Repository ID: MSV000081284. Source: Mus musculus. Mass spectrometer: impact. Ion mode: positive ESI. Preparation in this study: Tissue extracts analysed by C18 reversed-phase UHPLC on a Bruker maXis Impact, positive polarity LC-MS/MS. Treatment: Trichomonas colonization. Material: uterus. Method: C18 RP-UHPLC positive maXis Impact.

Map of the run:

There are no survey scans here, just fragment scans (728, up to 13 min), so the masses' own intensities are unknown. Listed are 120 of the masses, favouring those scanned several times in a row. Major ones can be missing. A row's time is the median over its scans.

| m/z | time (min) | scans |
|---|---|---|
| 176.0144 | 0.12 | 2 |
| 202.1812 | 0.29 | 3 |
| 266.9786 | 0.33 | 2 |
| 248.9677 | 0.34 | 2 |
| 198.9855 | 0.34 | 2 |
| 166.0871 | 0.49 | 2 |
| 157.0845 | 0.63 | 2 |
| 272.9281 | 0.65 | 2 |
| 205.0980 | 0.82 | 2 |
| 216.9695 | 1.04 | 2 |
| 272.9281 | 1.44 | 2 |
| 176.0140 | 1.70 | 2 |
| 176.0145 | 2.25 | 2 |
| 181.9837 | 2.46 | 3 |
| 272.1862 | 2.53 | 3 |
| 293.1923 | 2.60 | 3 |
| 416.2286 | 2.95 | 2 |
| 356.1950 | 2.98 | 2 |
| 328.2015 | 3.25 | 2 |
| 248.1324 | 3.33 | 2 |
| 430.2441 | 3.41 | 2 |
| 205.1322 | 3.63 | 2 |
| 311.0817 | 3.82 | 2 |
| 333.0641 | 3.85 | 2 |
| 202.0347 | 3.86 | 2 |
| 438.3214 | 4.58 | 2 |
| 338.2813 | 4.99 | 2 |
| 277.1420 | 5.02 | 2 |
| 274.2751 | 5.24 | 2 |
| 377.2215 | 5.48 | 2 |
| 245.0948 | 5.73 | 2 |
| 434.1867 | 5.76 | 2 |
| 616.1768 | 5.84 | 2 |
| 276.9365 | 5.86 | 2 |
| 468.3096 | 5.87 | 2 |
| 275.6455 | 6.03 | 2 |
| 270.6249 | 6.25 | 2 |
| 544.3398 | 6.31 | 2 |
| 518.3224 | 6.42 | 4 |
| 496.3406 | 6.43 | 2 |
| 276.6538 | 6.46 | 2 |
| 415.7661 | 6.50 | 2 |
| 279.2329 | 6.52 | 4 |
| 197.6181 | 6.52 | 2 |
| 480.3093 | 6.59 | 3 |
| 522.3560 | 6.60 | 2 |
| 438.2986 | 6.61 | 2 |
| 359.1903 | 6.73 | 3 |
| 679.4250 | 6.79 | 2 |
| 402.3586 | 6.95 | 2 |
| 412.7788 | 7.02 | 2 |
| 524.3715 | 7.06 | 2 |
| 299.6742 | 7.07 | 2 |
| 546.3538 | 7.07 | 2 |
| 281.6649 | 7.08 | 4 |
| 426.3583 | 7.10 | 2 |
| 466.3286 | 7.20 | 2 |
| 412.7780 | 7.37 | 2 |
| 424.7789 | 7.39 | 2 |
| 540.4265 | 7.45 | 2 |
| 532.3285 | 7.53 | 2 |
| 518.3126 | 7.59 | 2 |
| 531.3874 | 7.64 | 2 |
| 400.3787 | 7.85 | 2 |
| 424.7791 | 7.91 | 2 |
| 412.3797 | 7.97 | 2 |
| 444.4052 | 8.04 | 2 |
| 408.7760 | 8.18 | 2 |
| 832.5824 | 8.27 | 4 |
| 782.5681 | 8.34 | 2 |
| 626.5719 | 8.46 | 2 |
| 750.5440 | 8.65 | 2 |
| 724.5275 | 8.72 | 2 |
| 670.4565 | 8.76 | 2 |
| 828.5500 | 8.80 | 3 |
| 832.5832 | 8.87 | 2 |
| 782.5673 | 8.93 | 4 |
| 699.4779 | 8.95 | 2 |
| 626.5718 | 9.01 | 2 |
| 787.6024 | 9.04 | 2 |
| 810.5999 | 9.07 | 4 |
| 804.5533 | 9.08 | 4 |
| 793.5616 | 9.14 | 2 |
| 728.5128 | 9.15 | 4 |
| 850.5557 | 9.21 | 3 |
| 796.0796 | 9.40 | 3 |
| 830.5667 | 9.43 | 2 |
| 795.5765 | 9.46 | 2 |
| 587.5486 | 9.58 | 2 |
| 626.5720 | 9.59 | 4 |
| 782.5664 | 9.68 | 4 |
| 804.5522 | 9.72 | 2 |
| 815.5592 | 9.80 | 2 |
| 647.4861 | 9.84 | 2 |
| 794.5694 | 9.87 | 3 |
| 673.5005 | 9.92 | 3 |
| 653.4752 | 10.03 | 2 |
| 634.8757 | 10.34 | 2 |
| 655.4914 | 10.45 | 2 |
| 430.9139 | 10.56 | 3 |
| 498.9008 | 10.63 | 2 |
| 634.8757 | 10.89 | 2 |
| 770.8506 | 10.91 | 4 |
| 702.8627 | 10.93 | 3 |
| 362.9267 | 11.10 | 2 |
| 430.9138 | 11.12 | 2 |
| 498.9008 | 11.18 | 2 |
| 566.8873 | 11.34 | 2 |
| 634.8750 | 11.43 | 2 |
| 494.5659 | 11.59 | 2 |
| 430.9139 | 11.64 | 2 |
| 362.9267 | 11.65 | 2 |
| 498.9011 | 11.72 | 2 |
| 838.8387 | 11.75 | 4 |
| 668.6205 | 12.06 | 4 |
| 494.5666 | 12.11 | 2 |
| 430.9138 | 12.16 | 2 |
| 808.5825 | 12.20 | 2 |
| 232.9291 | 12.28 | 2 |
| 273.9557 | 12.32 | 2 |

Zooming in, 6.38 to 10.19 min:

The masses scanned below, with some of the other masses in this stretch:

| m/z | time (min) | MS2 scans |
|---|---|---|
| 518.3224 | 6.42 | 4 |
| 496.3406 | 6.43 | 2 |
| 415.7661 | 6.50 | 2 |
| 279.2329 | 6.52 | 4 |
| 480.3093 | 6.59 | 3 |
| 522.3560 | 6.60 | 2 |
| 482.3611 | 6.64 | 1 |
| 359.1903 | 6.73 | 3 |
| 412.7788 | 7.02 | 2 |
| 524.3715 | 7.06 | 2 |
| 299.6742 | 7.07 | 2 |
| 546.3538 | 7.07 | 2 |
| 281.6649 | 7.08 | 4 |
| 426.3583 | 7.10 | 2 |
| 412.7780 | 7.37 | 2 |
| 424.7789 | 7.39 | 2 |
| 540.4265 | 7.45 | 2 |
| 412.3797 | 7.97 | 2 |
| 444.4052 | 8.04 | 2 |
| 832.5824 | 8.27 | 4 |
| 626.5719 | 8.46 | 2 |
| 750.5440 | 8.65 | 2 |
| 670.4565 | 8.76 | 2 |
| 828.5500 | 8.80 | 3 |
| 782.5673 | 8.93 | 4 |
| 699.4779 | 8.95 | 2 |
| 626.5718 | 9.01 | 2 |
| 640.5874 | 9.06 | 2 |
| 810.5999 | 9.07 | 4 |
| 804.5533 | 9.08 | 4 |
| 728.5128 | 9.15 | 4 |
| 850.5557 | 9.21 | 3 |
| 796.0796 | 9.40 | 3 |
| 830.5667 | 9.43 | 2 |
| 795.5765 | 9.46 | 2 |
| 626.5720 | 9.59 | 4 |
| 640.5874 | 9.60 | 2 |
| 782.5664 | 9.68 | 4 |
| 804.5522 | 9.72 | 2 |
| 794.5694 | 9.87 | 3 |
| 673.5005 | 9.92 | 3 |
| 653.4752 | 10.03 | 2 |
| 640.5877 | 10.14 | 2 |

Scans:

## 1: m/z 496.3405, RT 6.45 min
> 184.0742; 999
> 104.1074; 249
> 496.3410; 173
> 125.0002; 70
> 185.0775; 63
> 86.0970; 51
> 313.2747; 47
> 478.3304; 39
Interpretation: [M+H]+ of LPC 16:0, C24H50NO7P (rule-based lipid annotation).
Annotated peaks:
496.3410 precursor
313.2747 C19H37O3+
184.0742 C5H15NO4P+
125.0002 C2H6O4P+
104.1074 C5H14NO+
86.0970 C5H12N+

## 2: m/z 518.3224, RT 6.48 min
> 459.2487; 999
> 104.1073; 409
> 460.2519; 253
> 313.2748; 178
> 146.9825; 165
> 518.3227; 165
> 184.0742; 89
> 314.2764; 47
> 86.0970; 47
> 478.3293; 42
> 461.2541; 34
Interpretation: Elutes with scan 1, and together they fit one molecule, C24H50NO7P, as [M+H]+ there and [M+Na]+ here. Level 3: C24H50NO7P | [M+Na]+ | LPC 16:0 or isomer. Belongs to lysophosphatidylcholine.
Annotated peaks:
518.3227 precursor
459.2487 C21H41NaO7P+ loss of C3H9N
313.2748 C19H37O3+
146.9825 C2H5NaO4P+
104.1073 C5H14NO+
86.0970 C5H12N+

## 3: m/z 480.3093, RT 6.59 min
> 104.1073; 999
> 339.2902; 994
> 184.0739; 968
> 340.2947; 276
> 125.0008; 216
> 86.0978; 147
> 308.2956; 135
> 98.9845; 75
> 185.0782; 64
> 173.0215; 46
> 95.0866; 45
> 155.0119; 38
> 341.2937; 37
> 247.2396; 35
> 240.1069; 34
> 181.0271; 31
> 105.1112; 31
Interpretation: Composition C23H47NO7P+; not identified further. (p = 1.00). Class: Glycerophospholipids.
Annotated peaks:
339.2902 C21H39O3+
308.2956 C20H38NO+
184.0739 C5H15NO4P+
173.0215 C3H10O6P+
125.0008 C2H6O4P+
104.1073 C5H14NO+
98.9845 H4O4P+
95.0866 C7H11+

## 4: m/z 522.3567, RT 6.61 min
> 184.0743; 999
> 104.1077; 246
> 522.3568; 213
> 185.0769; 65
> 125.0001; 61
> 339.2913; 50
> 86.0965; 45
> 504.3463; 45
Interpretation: LPC 18:1, C26H52NO7P, [M+H]+; lysophosphatidylcholine by its class-specific fragments.
Annotated peaks:
522.3568 precursor
504.3463 C26H51NO6P+ loss of H2O
339.2913 C21H39O3+
184.0743 C5H15NO4P+
125.0001 C2H6O4P+
104.1077 C5H14NO+
86.0965 C5H12N+

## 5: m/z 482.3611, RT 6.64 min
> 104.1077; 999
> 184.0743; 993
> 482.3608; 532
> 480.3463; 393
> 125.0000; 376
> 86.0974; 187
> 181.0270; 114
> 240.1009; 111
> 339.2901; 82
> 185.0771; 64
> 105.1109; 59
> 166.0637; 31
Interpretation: C24H52NO6P, [M+H]+: LPC O-16:0 or an isomer (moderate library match).
Annotated peaks:
482.3608 precursor
184.0743 C5H15NO4P+
166.0637 C5H13NO3P+
125.0000 C2H6O4P+
104.1077 C5H14NO+
86.0974 C5H12N+

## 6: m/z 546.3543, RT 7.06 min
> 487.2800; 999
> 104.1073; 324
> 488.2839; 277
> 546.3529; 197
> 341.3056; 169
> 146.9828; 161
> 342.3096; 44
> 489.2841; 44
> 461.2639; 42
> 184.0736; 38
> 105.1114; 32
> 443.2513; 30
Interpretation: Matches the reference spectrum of LPC 18:0: C26H54NO7P, ion [M+Na]+. Class: lysophosphatidylcholine.
Annotated peaks:
546.3529 precursor
487.2800 C23H45NaO7P+ loss of C3H9N
341.3056 C21H41O3+
146.9828 C2H5NaO4P+
104.1073 C5H14NO+

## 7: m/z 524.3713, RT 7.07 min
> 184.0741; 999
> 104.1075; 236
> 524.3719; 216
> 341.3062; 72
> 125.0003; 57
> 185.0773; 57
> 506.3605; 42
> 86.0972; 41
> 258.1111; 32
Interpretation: Comes out with scan 6, and together they fit one molecule, C26H54NO7P, as [M+Na]+ there and [M+H]+ here. [M+H]+ of LPC 18:0, C26H54NO7P (rule-based lipid annotation).
Annotated peaks:
524.3719 precursor
506.3605 C26H53NO6P+ loss of H2O
341.3062 C21H41O3+
184.0741 C5H15NO4P+
125.0003 C2H6O4P+
104.1075 C5H14NO+
86.0972 C5H12N+

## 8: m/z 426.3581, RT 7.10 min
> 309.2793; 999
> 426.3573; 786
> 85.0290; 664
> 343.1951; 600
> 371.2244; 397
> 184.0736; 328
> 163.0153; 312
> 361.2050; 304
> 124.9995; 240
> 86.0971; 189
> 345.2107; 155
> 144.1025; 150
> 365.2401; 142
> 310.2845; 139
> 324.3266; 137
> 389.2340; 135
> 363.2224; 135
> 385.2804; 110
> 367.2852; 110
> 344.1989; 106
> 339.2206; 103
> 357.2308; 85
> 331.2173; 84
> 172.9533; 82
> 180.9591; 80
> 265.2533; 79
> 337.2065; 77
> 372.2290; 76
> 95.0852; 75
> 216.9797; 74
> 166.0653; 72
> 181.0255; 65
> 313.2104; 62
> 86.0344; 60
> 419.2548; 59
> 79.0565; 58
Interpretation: CAR 18:1, C25H47NO4, [M+H]+; acylcarnitine by its class-specific fragments.
Annotated peaks:
426.3573 precursor
367.2852 C22H39O4+ loss of C3H9N
324.3266 C21H42NO+
309.2793 C20H37O2+
265.2533 C18H33O+
144.1025 C7H14NO2+
95.0852 C7H11+
86.0971 C5H12N+
85.0290 C4H5O2+

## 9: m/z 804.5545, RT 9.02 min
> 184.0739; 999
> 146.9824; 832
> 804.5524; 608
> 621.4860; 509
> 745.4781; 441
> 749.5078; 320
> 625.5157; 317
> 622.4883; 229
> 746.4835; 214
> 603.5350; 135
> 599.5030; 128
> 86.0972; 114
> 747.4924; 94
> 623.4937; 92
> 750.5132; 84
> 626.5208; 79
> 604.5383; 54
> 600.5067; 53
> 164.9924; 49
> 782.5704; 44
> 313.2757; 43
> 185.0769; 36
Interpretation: Composition C44H80NNaO8P+; not identified further. (p = 0.98).
Annotated peaks:
804.5524 precursor
747.4924 C41H73NaO8P+ loss of C3H7N
745.4781 C41H71NaO8P+ loss of C3H9N
313.2757 C19H37O3+
164.9924 C2H7NaO5P+
146.9824 C2H5NaO4P+
86.0972 C5H12N+

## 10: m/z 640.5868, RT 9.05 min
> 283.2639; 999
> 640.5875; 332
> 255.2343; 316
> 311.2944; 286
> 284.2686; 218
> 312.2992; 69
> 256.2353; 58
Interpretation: Best ion formula, uncertain: C39H78NO5+.
Annotated peaks:
640.5875 precursor
311.2944 C20H39O2+
283.2639 C18H35O2+

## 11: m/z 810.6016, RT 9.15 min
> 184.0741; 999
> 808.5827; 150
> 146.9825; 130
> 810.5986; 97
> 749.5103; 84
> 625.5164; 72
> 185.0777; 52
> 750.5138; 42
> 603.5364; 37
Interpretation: Likely formula C46H84NO8P ([M+H]+, ion C46H85NO8P+). (p = 0.94). Class: Glycerophospholipids.
Annotated peaks:
810.5986 precursor
625.5164 C34H74O7P+
184.0741 C5H15NO4P+

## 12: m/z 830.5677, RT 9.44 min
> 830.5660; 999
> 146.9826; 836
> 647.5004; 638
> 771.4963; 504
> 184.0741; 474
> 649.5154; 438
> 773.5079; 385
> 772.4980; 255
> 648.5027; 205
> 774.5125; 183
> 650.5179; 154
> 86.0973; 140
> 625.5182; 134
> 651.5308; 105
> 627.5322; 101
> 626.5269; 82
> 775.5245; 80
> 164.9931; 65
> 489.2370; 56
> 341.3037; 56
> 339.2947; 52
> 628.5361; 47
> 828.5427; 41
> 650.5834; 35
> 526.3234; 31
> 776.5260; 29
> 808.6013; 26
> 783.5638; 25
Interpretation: [M+Na]+ of PC 38:5, C46H82NO8P. (p = 0.93).
Annotated peaks:
830.5660 precursor
775.5245 C43H77NaO8P+ loss of C3H5N
771.4963 C43H73NaO8P+ loss of C3H9N
627.5322 C39H72NaO4+
489.2370 C25H39NaO6P+
164.9931 C2H7NaO5P+
146.9826 C2H5NaO4P+
86.0973 C5H12N+

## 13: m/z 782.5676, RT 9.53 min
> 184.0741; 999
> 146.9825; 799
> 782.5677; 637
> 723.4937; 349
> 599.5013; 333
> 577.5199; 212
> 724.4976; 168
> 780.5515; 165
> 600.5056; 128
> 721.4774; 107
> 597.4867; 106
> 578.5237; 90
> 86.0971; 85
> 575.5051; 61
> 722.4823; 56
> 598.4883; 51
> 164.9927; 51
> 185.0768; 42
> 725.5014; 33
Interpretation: Composition C42H82NNaO8P+; not identified further. (p = 1.00).
Annotated peaks:
782.5677 precursor
723.4937 C39H73NaO8P+ loss of C3H9N
599.5013 C37H68NaO4+
164.9927 C2H7NaO5P+
146.9825 C2H5NaO4P+
86.0971 C5H12N+

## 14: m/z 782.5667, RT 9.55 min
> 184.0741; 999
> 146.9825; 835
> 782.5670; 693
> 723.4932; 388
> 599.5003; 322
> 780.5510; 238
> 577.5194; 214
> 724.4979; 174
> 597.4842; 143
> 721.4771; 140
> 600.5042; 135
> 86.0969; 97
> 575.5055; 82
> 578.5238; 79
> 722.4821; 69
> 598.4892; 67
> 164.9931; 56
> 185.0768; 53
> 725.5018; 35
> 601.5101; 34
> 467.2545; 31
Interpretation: Composition C42H82NNaO8P+; not identified further. (p = 1.00). Class: Glycerophospholipids.
Annotated peaks:
782.5670 precursor
723.4932 C39H73NaO8P+ loss of C3H9N
599.5003 C37H68NaO4+
164.9931 C2H7NaO5P+
146.9825 C2H5NaO4P+
86.0969 C5H12N+

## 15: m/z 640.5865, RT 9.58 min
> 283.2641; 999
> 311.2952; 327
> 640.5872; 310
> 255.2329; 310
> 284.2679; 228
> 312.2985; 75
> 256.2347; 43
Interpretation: Best ion formula, uncertain: C39H78NO5+.
Annotated peaks:
640.5872 precursor
311.2952 C20H39O2+
283.2641 C18H35O2+
255.2329 C16H31O2+

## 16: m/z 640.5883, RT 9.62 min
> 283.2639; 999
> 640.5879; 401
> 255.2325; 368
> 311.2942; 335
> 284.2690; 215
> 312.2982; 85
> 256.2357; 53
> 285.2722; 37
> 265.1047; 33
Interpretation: Best ion formula, uncertain: C39H78NO5+.
Annotated peaks:
640.5879 precursor
311.2942 C20H39O2+
283.2639 C18H35O2+
255.2325 C16H31O2+

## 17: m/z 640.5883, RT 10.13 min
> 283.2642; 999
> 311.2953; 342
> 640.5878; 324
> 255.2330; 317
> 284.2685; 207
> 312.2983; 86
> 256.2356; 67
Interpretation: Best ion formula, uncertain: C39H78NO5+.
Annotated peaks:
640.5878 precursor
311.2953 C20H39O2+
283.2642 C18H35O2+
255.2330 C16H31O2+

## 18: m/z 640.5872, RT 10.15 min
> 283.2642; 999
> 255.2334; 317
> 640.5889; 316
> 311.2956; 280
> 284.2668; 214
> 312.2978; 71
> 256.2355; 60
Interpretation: Best ion formula, uncertain: C39H78NO5+.
Annotated peaks:
640.5889 precursor
311.2956 C20H39O2+
283.2642 C18H35O2+
255.2334 C16H31O2+

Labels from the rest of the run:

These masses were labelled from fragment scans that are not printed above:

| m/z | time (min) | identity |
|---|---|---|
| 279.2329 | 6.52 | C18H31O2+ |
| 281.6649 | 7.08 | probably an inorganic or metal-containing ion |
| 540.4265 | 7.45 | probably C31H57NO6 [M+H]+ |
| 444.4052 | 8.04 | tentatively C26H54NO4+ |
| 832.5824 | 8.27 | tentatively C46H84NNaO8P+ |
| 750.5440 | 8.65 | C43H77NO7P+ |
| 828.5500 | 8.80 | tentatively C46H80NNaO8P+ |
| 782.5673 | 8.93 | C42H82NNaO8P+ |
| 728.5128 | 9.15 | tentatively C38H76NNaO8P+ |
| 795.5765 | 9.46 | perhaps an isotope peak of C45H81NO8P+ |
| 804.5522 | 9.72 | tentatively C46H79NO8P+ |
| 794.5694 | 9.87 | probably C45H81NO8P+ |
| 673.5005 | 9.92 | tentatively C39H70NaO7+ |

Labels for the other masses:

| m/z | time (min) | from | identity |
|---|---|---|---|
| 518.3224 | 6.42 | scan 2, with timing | probably [M+Na]+ of the molecule that gives 496.3406 (LPC 16:0) |
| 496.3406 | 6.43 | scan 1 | LPC 16:0, C24H50NO7P [M+H]+ |
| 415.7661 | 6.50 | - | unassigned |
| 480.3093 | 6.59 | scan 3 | C23H47NO7P+ |
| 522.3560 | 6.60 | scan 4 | LPC 18:1, C26H52NO7P [M+H]+ |
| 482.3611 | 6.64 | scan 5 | tentatively LPC O-16:0 or an isomer, C24H52NO6P [M+H]+ |
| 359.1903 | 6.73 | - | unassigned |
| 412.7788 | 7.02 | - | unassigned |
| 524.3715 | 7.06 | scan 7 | LPC 18:0, C26H54NO7P [M+H]+ |
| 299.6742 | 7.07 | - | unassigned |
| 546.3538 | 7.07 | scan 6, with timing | probably [M+Na]+ of the molecule that gives 524.3715 (LPC 18:0) |
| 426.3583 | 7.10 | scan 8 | CAR 18:1, C25H47NO4 [M+H]+ |
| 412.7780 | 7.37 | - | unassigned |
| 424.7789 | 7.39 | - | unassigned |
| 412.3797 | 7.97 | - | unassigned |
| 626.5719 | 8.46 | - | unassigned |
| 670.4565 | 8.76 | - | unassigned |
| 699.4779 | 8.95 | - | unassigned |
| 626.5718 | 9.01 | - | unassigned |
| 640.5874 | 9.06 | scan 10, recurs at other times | tentatively C39H78NO5+ (perhaps background, or a peak's tail) |
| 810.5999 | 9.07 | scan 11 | probably C46H84NO8P [M+H]+ |
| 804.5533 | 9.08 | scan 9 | C44H80NNaO8P+ |
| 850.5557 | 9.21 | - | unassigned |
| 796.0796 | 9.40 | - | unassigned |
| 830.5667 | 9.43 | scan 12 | PC 38:5, C46H82NO8P [M+Na]+ |
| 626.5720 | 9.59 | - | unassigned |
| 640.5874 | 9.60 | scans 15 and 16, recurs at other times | tentatively C39H78NO5+ (perhaps background, or a peak's tail) |
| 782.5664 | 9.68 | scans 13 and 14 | C42H82NNaO8P+ |
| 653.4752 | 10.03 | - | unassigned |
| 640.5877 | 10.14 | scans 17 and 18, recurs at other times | tentatively C39H78NO5+ (perhaps background, or a peak's tail) |

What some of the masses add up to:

- At 6.43 min, 2 masses probably come from one molecule, LPC 16:0 (C24H50NO7P): 496.3406 [M+H]+ and 518.3224 [M+Na]+.
- At 7.06 min, 2 masses probably come from one molecule, LPC 18:0 (C26H54NO7P): 524.3715 [M+H]+ and 546.3538 [M+Na]+.